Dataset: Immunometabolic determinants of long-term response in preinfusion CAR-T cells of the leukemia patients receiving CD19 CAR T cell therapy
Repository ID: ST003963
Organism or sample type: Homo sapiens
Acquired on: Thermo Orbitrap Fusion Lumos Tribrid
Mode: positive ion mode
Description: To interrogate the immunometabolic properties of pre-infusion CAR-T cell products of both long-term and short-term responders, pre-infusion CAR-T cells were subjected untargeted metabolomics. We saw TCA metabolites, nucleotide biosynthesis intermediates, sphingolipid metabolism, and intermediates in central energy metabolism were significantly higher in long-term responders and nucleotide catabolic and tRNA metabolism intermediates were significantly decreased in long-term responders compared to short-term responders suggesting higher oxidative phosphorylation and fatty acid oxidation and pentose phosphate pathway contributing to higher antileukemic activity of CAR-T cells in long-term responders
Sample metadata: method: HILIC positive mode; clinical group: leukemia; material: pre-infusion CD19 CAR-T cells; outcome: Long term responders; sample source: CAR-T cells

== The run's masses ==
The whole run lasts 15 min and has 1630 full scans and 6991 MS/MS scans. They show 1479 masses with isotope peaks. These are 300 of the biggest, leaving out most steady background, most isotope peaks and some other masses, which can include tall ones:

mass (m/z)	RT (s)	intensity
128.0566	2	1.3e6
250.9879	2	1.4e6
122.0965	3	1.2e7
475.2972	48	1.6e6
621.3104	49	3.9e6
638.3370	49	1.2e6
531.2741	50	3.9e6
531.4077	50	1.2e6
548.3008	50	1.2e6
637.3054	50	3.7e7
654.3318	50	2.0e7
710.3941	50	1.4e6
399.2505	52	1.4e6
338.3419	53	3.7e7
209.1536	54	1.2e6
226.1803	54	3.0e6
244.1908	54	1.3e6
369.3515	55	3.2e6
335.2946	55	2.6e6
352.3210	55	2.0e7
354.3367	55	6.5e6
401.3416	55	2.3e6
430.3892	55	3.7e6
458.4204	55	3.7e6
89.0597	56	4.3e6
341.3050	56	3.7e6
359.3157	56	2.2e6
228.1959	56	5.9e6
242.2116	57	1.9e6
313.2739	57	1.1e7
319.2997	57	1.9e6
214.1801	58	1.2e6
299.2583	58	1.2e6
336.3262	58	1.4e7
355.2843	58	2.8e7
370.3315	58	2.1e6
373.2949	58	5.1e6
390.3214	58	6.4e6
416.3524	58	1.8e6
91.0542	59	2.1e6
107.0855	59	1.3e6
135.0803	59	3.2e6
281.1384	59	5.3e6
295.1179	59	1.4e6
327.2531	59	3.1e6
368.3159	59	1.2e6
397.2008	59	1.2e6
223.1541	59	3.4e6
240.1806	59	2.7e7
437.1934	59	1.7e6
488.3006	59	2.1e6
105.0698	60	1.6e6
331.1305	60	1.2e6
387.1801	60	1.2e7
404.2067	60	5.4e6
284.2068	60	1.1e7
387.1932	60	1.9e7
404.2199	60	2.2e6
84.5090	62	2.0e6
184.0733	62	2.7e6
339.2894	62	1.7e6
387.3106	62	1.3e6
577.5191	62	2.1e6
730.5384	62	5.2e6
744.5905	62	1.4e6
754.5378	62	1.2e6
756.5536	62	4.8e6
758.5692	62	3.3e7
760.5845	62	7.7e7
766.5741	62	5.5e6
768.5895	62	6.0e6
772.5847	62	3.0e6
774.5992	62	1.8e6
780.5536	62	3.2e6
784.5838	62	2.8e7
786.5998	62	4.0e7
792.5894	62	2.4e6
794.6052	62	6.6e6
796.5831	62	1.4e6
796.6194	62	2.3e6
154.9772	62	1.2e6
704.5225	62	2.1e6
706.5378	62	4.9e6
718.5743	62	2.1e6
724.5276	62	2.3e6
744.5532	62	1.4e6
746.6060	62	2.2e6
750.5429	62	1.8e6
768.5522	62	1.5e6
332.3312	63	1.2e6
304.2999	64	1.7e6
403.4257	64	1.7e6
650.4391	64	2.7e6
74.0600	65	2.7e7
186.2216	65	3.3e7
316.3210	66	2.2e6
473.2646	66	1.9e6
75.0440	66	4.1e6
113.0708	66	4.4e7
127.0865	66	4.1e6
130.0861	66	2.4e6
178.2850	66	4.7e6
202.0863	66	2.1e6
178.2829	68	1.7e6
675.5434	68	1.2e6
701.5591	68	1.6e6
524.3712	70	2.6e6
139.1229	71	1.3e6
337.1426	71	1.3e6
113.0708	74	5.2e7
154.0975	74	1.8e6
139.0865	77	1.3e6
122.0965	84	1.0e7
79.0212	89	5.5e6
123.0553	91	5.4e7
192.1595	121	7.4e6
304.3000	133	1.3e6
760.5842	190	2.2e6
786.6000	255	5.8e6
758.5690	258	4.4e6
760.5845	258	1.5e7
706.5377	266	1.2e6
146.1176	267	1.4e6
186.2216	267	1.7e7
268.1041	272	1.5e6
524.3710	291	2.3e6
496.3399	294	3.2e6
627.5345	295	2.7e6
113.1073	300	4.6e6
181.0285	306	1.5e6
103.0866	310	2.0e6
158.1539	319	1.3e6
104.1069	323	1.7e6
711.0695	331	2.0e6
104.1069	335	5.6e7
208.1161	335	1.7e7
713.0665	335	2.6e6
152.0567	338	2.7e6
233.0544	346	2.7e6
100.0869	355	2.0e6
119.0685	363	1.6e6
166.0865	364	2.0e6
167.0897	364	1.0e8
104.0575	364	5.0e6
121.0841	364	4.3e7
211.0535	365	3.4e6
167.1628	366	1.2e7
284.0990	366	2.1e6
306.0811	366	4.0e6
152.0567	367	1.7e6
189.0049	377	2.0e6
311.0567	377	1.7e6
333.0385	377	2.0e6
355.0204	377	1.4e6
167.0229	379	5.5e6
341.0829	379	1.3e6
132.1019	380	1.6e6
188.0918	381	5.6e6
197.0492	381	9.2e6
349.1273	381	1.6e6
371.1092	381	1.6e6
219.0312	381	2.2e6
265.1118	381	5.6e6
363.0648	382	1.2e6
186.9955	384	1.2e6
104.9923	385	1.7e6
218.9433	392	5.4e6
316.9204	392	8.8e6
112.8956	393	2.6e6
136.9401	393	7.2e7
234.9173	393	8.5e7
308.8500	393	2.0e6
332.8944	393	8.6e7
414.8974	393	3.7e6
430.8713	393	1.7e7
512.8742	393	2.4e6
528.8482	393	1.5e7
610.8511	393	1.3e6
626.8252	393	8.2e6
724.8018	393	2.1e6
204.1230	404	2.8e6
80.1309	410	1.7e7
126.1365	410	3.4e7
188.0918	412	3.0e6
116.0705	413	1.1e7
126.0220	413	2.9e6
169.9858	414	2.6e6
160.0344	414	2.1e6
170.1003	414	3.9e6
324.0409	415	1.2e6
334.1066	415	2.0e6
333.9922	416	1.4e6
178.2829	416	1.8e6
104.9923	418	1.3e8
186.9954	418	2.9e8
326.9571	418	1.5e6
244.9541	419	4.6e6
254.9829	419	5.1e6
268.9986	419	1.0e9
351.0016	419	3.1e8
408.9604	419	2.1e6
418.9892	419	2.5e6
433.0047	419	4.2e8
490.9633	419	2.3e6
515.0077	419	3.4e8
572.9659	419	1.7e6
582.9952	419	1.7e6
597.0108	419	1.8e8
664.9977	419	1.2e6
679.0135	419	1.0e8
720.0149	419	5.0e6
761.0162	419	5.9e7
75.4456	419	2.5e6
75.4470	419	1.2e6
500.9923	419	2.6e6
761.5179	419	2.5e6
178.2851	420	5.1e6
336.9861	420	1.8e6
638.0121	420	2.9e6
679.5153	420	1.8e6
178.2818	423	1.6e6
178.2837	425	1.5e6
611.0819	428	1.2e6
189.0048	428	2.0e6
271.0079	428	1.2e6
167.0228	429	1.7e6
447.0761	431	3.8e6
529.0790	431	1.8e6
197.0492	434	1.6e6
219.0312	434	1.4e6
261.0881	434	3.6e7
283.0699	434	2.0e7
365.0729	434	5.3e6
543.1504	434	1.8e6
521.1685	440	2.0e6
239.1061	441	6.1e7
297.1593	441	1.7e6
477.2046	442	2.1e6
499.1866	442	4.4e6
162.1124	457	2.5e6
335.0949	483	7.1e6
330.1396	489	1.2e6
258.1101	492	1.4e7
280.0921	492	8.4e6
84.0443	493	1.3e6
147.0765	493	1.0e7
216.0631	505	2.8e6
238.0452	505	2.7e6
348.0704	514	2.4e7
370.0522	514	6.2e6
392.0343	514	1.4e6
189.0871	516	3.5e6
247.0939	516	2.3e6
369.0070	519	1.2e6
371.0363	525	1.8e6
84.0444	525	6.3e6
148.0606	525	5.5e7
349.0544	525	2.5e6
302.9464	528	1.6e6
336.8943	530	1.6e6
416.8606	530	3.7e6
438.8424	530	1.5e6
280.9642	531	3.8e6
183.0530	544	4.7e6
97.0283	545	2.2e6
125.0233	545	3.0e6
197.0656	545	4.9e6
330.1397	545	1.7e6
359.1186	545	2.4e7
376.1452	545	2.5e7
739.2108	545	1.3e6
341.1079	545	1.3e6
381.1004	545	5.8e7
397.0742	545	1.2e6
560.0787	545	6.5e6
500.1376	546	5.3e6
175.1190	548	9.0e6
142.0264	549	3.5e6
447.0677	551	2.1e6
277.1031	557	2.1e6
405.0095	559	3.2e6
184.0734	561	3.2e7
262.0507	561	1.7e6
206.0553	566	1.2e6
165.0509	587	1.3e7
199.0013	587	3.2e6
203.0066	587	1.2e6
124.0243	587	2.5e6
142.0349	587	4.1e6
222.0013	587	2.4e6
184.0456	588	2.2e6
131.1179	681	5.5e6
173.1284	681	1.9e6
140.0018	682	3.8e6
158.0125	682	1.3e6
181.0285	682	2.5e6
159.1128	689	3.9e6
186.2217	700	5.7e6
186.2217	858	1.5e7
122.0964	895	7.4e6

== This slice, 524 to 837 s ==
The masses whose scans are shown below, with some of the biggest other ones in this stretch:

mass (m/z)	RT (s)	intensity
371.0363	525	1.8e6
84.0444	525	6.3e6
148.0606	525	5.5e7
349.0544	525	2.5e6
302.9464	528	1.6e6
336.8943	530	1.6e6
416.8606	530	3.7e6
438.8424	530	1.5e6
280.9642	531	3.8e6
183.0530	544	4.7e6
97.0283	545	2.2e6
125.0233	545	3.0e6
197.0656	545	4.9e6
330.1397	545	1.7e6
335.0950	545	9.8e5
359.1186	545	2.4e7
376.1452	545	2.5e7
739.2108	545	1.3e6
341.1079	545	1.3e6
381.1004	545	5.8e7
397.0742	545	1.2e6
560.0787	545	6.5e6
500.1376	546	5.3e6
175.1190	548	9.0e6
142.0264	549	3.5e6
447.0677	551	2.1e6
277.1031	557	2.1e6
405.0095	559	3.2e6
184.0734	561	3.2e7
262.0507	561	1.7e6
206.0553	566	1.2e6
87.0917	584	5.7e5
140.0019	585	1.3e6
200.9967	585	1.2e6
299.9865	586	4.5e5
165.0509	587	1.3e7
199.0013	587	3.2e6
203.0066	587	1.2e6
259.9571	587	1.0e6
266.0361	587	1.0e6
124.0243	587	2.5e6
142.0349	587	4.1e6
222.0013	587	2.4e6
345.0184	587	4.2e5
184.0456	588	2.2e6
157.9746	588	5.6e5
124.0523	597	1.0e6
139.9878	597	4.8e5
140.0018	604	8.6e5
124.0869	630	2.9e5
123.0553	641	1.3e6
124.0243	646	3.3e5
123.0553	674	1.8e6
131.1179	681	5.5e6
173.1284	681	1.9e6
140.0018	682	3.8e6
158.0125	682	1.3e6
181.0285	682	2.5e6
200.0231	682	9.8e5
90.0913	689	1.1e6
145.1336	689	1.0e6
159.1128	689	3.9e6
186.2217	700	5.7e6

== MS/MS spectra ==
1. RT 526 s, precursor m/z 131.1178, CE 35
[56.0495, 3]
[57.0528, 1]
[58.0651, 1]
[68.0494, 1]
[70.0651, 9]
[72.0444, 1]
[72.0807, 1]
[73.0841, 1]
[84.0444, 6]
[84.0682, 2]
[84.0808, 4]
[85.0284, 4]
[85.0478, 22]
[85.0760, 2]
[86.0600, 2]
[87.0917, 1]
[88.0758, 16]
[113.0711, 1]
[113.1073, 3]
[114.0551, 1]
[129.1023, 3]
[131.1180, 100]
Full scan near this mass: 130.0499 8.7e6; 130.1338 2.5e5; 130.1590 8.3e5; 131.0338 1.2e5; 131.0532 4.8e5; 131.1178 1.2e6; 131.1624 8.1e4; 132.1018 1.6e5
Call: The ion is C6H15N2O+. Possibly formed in the source.
Annotated peaks:
131.1180 = precursor
113.1073 = C6H13N2+ loss of H2O
88.0758 = C4H10NO+ loss of C2H5N
87.0917 = C4H11N2+ loss of C2H4O
86.0600 = C4H8NO+ loss of C2H7N
85.0760 = C4H9N2+ loss of C2H6O
84.0808 = C5H10N+ loss of CH5NO
72.0444 = C3H6NO+ loss of C3H9N
70.0651 = C4H8N+ loss of C2H7NO
58.0651 = C3H8N+ loss of C3H7NO
56.0495 = C3H6N+ loss of C3H9NO

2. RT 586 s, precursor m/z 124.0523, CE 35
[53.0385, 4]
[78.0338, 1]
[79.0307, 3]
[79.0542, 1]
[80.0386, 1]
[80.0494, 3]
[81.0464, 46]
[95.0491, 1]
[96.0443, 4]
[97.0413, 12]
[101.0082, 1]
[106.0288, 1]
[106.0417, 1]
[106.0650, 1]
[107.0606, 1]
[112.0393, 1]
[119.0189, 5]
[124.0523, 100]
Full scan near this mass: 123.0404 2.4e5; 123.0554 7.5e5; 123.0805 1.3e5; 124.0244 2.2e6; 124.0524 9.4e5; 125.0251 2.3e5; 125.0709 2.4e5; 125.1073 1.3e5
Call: Losses from the precursor: HNCO to 81.0464. By mass alone: 96.0443 C5H6NO+, 80.0494 C5H6N+, 53.0385 C4H5+. The spectrum may be mixed.

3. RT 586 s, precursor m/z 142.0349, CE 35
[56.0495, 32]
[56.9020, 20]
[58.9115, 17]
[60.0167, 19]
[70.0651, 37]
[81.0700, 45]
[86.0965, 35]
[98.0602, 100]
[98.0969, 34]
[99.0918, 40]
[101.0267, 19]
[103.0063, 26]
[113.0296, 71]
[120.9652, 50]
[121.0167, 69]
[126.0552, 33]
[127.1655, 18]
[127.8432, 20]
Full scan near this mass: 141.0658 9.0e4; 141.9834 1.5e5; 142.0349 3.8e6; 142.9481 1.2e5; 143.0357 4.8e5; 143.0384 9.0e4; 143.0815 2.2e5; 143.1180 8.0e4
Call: Unknown.

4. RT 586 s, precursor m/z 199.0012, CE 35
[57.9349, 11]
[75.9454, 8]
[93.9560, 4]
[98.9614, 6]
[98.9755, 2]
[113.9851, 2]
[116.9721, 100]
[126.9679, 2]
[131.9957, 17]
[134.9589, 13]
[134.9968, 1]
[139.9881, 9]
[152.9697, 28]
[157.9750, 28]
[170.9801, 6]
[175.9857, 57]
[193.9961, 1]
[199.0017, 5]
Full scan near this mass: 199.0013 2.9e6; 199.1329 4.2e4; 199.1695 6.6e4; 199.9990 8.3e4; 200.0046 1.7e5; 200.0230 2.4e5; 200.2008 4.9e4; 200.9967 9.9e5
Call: Reads as inorganic or metal-containing ion.

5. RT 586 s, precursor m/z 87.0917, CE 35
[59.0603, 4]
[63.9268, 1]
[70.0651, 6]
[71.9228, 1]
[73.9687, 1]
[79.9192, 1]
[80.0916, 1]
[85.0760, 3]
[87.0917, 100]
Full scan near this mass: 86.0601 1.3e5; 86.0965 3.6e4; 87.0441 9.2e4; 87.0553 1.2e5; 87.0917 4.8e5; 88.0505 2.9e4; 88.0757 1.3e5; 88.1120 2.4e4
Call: [M+H]+ of C4H10N2, probably Piperazine, C1CNCCN1.
Ranked candidates for C4H10N2 [M+H]+:
78% Piperazine, C1CNCCN1
22% something else
Annotated peaks:
87.0917 = precursor
70.0651 = C4H8N+ loss of NH3
59.0603 = C2H7N2+ loss of C2H4

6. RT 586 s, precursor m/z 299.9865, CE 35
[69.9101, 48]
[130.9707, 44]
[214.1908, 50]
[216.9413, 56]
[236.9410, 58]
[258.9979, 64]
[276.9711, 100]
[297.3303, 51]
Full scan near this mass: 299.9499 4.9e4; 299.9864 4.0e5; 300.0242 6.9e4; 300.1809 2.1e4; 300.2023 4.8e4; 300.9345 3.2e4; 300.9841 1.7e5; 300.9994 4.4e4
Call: Reads as inorganic or metal-containing ion.

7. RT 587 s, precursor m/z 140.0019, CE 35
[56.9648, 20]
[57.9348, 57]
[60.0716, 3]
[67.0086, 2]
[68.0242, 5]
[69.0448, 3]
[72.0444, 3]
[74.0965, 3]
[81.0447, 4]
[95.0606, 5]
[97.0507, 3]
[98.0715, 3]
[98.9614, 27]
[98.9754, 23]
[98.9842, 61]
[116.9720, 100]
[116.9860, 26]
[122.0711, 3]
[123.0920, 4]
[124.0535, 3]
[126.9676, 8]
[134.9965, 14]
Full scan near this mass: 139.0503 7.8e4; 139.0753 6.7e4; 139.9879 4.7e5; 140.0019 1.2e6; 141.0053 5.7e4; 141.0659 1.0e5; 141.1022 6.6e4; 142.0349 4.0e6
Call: Reads as inorganic or metal-containing ion.

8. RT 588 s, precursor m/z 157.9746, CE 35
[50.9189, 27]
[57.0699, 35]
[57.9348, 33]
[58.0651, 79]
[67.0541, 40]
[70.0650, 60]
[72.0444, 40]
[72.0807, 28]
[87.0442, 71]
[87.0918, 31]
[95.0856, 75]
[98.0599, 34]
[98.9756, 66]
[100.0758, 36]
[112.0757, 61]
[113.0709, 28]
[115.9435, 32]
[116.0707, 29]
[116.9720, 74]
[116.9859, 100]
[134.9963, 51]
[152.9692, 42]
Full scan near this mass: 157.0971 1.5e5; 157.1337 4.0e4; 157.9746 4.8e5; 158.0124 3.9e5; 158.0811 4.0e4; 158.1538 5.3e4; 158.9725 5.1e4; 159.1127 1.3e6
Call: No confident match or formula. The spectrum may be mixed.

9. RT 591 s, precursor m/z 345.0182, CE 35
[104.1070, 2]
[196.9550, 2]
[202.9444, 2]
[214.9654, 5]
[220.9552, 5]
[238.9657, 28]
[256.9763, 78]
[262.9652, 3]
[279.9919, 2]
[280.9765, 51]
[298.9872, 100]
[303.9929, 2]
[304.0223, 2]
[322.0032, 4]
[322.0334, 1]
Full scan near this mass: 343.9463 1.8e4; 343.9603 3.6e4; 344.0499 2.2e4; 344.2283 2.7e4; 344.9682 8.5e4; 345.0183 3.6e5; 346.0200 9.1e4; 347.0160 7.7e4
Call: Reads as inorganic or metal-containing ion.

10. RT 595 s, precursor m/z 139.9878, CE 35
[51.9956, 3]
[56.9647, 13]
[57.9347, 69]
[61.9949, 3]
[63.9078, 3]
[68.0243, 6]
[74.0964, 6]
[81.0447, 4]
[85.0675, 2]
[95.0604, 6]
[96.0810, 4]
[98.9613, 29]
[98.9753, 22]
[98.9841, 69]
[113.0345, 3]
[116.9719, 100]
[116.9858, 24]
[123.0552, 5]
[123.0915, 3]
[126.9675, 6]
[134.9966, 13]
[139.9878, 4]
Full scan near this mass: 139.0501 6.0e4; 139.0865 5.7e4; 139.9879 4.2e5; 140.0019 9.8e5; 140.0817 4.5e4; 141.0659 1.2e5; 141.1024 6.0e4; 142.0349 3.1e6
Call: Reads as inorganic or metal-containing ion. The spectrum may be mixed.

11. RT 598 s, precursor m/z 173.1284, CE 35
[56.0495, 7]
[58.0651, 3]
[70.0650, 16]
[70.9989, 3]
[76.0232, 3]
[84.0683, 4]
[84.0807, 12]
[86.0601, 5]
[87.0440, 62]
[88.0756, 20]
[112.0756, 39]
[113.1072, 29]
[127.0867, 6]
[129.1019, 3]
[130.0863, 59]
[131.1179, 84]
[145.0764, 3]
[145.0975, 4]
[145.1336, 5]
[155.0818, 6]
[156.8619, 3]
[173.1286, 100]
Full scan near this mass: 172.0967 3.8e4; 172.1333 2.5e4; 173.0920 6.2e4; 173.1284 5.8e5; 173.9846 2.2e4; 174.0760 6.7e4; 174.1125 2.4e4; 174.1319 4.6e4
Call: Tentatively 1-[4-(2-hydroxyethyl)piperazin-1-yl]ethanone, CC(=O)N1CCN(CCO)CC1 or a related isomer (C8H16N2O2, [M+H]+).
Ranked candidates for C8H16N2O2 [M+H]+:
40% 1-[4-(2-hydroxyethyl)piperazin-1-yl]ethanone, CC(=O)N1CCN(CCO)CC1
11% 2-piperazin-1-ylethyl acetate, CC(=O)OCCN1CCNCC1
49% something else
Annotated peaks:
173.1286 = precursor
145.1336 = C7H17N2O+ loss of CO
145.0975 = C6H13N2O2+ loss of C2H4
131.1179 = C6H15N2O+ loss of C2H2O
130.0863 = C6H12NO2+ loss of C2H5N
127.0867 = C6H11N2O+ loss of C2H6O
113.1072 = C6H13N2+ loss of C2H4O2
112.0756 = C6H10NO+ loss of C2H7NO
88.0756 = C4H10NO+ loss of C4H7NO
87.0440 = C4H7O2+ loss of C4H10N2
86.0601 = C4H8NO+ loss of C4H9NO
84.0807 = C5H10N+ loss of C3H7NO2
70.0650 = C4H8N+
58.0651 = C3H8N+
56.0495 = C3H6N+

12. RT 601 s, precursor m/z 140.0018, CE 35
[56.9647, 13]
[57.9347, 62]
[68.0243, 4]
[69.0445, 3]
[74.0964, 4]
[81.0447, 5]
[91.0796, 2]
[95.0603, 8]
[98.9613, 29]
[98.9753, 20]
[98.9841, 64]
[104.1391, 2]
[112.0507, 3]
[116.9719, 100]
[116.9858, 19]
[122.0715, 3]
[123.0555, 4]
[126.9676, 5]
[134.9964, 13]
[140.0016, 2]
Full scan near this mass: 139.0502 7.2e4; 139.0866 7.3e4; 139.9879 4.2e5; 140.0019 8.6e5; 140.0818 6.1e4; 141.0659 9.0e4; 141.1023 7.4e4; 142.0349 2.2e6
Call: Reads as inorganic or metal-containing ion.

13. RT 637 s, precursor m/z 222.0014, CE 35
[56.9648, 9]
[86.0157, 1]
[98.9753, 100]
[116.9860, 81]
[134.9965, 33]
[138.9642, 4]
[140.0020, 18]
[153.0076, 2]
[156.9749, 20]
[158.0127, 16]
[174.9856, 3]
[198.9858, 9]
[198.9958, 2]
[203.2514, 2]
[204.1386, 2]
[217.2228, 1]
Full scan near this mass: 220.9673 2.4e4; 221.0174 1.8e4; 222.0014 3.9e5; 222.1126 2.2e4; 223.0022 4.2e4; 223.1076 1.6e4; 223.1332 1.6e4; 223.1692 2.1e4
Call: Reads as inorganic or metal-containing ion.

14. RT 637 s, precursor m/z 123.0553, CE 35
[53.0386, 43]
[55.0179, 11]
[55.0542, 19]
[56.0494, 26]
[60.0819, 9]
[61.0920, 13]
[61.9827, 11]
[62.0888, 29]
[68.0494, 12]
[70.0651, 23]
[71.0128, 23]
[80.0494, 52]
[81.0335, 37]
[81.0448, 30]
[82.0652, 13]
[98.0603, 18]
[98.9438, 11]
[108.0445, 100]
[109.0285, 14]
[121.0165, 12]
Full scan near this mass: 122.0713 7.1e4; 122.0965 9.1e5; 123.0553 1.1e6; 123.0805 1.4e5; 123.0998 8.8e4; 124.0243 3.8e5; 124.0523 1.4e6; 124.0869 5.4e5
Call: The ion is C6H7N2O+.

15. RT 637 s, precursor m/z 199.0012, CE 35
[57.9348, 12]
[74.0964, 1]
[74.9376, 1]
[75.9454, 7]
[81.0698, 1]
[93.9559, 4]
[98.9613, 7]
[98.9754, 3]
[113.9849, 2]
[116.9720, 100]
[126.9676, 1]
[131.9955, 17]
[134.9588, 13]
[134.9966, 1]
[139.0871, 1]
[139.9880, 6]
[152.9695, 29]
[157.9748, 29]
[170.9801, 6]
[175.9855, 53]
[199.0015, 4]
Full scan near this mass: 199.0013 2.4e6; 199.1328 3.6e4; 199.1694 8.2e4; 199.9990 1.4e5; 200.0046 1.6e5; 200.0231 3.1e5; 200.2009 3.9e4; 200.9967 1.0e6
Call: Reads as inorganic or metal-containing ion.

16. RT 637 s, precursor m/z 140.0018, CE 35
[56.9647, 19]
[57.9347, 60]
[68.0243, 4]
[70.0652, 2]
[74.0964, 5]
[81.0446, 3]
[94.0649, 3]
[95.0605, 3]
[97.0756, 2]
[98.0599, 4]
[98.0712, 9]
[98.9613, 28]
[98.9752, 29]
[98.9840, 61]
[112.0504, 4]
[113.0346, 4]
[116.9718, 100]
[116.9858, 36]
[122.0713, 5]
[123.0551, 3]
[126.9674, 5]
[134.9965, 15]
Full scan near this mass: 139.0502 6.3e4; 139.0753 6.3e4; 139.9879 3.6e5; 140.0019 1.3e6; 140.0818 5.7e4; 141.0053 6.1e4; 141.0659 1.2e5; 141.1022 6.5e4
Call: Reads as inorganic or metal-containing ion.

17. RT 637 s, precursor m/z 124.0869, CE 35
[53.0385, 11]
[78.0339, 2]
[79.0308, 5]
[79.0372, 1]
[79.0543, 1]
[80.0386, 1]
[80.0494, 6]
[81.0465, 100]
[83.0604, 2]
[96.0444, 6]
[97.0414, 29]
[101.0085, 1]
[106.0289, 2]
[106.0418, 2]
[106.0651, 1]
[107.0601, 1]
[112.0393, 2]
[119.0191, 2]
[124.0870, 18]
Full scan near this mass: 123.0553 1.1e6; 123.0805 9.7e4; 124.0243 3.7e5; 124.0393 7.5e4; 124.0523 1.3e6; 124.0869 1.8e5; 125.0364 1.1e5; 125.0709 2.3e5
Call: C6H10N3+; most likely C6H9N3 as [M+H]+. No structure assigned. The spectrum may be mixed.

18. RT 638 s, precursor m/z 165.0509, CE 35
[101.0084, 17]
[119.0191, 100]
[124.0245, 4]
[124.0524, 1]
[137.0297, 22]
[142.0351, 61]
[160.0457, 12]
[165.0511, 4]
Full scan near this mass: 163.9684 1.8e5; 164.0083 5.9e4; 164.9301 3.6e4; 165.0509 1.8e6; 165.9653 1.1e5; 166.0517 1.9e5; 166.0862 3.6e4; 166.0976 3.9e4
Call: Reads as magnesium adduct ion (MgC6H9N2O2+).

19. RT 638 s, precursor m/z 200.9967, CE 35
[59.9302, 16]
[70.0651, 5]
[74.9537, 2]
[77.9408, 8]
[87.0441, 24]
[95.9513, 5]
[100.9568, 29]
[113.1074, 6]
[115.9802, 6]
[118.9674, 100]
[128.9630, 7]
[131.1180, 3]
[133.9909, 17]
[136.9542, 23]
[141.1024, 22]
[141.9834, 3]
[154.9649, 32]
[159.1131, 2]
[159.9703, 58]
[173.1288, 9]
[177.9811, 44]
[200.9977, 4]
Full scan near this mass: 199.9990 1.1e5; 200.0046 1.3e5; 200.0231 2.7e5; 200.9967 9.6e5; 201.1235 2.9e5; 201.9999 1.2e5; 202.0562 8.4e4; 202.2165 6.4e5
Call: Reads as inorganic or metal-containing ion.

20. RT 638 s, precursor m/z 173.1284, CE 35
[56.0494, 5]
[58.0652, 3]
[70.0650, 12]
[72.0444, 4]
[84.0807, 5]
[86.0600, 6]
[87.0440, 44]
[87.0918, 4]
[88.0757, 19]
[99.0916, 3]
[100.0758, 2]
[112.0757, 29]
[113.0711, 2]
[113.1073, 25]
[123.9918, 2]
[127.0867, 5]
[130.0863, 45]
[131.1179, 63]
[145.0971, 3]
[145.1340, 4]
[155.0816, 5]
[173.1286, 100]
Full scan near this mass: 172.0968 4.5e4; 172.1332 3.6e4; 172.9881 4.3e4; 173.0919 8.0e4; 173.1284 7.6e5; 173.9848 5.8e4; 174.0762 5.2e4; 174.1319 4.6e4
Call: Tentatively 1-[4-(2-hydroxyethyl)piperazin-1-yl]ethanone, CC(=O)N1CCN(CCO)CC1 or a related isomer (C8H16N2O2, [M+H]+).
Ranked candidates for C8H16N2O2 [M+H]+:
40% 1-[4-(2-hydroxyethyl)piperazin-1-yl]ethanone, CC(=O)N1CCN(CCO)CC1
11% 2-piperazin-1-ylethyl acetate, CC(=O)OCCN1CCNCC1
49% something else
Annotated peaks:
173.1286 = precursor
145.1340 = C7H17N2O+ loss of CO
145.0971 = C6H13N2O2+ loss of C2H4
131.1179 = C6H15N2O+ loss of C2H2O
130.0863 = C6H12NO2+ loss of C2H5N
127.0867 = C6H11N2O+ loss of C2H6O
113.1073 = C6H13N2+ loss of C2H4O2
112.0757 = C6H10NO+ loss of C2H7NO
99.0916 = C5H11N2+ loss of C3H6O2
88.0757 = C4H10NO+ loss of C4H7NO
87.0918 = C4H11N2+ loss of C4H6O2
87.0440 = C4H7O2+ loss of C4H10N2
86.0600 = C4H8NO+ loss of C4H9NO
84.0807 = C5H10N+ loss of C3H7NO2
72.0444 = C3H6NO+
70.0650 = C4H8N+
56.0494 = C3H6N+

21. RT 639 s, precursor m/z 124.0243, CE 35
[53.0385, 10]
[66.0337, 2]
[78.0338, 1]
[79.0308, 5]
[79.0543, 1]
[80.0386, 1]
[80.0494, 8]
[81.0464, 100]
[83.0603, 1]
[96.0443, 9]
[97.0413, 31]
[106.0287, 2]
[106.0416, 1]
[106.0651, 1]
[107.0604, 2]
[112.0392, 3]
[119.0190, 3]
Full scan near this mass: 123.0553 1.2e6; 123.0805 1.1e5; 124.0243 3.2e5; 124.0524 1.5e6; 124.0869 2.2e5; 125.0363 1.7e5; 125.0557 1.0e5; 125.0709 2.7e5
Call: Unknown. The spectrum may be mixed.

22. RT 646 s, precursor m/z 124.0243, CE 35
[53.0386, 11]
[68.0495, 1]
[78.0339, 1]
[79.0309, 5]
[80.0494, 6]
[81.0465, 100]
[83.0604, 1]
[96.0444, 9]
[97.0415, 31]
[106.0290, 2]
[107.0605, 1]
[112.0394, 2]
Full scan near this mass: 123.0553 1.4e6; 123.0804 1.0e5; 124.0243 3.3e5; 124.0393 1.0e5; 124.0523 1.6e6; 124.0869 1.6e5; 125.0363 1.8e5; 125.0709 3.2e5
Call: No annotation. The spectrum may be mixed.

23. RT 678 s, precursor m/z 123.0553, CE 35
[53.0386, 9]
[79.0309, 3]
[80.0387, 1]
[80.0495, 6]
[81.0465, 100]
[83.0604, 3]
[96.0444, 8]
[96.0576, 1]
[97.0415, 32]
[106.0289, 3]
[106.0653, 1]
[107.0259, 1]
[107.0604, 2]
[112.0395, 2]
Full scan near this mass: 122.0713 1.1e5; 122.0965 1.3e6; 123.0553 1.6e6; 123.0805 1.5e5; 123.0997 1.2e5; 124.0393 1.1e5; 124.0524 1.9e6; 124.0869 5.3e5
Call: The ion is C6H7N2O+. Some main peaks are unassigned, so the spectrum may be mixed.

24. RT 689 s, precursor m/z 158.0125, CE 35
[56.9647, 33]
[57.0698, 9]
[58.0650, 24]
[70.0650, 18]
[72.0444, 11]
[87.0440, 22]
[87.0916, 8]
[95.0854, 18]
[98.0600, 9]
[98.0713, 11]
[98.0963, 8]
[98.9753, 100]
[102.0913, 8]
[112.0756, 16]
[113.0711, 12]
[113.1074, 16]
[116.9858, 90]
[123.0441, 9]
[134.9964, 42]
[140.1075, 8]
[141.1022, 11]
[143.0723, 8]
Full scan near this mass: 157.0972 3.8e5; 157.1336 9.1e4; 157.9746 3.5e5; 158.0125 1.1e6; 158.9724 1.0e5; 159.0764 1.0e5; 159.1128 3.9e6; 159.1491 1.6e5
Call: By mass alone: 123.0441 C7H7O2+.

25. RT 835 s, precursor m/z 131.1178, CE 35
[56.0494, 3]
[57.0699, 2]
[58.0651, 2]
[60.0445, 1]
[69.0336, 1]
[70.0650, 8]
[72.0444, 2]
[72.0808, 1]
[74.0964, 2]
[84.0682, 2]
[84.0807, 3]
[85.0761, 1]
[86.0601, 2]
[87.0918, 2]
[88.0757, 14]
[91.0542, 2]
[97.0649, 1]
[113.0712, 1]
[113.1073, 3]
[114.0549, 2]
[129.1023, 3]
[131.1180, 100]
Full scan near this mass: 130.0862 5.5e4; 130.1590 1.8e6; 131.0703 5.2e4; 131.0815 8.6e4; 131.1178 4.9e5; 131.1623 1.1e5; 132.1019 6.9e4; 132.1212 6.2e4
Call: The ion is C6H15N2O+. Likely class: Diazinanes. Possibly formed in the source.
Annotated peaks:
131.1180 = precursor
113.1073 = C6H13N2+ loss of H2O
88.0757 = C4H10NO+ loss of C2H5N
87.0918 = C4H11N2+ loss of C2H4O
86.0601 = C4H8NO+ loss of C2H7N
85.0761 = C4H9N2+ loss of C2H6O
84.0807 = C5H10N+ loss of CH5NO
74.0964 = C4H12N+ loss of C2H3NO
72.0808 = C4H10N+ loss of C2H5NO
72.0444 = C3H6NO+ loss of C3H9N
70.0650 = C4H8N+ loss of C2H7NO
69.0336 = C4H5O+
60.0445 = C2H6NO+ loss of C4H9N
58.0651 = C3H8N+ loss of C3H7NO
57.0699 = C4H9+ loss of C2H6N2O
56.0494 = C3H6N+ loss of C3H9NO

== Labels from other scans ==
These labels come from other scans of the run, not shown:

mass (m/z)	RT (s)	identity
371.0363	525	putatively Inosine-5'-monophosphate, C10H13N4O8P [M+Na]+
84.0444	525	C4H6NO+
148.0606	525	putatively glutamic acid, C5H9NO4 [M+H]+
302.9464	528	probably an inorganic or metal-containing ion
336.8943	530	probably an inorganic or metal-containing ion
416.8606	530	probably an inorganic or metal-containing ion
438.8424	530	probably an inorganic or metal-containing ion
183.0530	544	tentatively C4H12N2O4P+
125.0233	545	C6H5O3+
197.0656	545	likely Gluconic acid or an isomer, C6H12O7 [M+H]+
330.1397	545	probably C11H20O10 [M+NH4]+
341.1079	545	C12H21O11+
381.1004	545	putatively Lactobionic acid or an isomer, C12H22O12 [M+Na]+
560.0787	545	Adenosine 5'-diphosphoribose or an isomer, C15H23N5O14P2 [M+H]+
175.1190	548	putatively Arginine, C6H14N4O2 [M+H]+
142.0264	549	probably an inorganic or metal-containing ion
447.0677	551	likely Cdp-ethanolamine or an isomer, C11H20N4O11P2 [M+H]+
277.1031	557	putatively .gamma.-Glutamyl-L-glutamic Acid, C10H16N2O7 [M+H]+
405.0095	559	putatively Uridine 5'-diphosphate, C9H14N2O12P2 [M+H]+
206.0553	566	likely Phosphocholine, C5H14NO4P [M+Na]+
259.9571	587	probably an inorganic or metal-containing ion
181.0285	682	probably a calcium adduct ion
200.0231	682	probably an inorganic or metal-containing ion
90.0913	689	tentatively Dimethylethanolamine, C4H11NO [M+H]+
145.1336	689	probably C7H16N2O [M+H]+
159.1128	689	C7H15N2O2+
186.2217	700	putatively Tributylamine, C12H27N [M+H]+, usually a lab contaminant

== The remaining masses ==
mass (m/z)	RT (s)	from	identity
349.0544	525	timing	probably [M+H]+ of the molecule that gives 371.0363 (putatively Inosine-5'-monophosphate)
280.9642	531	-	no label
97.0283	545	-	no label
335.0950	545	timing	probably [M+Na]+ of the molecule that gives 330.1397 (C11H20O10)
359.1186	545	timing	probably [M+H]+ of the molecule that gives 381.1004 (putatively Lactobionic acid or an isomer)
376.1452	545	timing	probably [M+NH4]+ of the molecule that gives 381.1004 (putatively Lactobionic acid or an isomer)
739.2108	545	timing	probably [2M+Na]+ of the molecule that gives 381.1004 (putatively Lactobionic acid or an isomer)
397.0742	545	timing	probably [M+K]+ of the molecule that gives 381.1004 (putatively Lactobionic acid or an isomer)
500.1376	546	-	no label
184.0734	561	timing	probably [M+H]+ of the molecule that gives 206.0553 (likely Phosphocholine)
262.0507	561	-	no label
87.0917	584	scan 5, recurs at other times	likely Piperazine, C4H10N2 [M+H]+ (perhaps background, or a peak's tail)
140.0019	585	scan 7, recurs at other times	probably an inorganic or metal-containing ion (perhaps background, or a peak's tail)
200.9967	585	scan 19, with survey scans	probably an isotope peak of 199.0013
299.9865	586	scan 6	probably an inorganic or metal-containing ion
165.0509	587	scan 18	probably a magnesium adduct ion
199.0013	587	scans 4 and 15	probably an inorganic or metal-containing ion
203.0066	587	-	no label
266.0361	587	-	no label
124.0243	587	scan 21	no label
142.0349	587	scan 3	no label
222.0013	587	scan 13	probably an inorganic or metal-containing ion
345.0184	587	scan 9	probably an inorganic or metal-containing ion
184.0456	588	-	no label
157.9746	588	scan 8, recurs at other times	no label (perhaps background, or a peak's tail)
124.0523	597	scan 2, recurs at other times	no label (perhaps background, or a peak's tail)
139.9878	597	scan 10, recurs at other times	probably an inorganic or metal-containing ion (perhaps background, or a peak's tail)
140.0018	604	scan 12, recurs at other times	probably an inorganic or metal-containing ion (perhaps background, or a peak's tail)
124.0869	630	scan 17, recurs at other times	probably C6H9N3 [M+H]+ (the spectrum may be mixed) (perhaps background, or a peak's tail)
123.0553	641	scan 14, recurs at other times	probably C6H7N2O+ (perhaps background, or a peak's tail)
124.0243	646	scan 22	no label
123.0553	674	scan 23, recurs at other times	probably C6H7N2O+ (the spectrum may be mixed) (perhaps background, or a peak's tail)
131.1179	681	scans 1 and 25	C6H15N2O+
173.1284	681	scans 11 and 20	tentatively 1-[4-(2-hydroxyethyl)piperazin-1-yl]ethanone or an isomer, C8H16N2O2 [M+H]+
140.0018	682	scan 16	probably an inorganic or metal-containing ion
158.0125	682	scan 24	no label

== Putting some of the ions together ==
- At 525 s, 2 masses probably come from one molecule, putatively Inosine-5'-monophosphate (C10H13N4O8P): 371.0363 [M+Na]+ and 349.0544 [M+H]+.
- At 545 s, 2 masses probably come from one molecule, C11H20O10: 330.1397 [M+NH4]+ and 335.0950 [M+Na]+.
- At 545 s, 5 masses probably come from one molecule, putatively Lactobionic acid or an isomer (C12H22O12): 381.1004 [M+Na]+, 359.1186 [M+H]+, 376.1452 [M+NH4]+, 397.0742 [M+K]+ and 739.2108 [2M+Na]+.
- At 566 s, 2 masses probably come from one molecule, likely Phosphocholine (C5H14NO4P): 206.0553 [M+Na]+ and 184.0734 [M+H]+.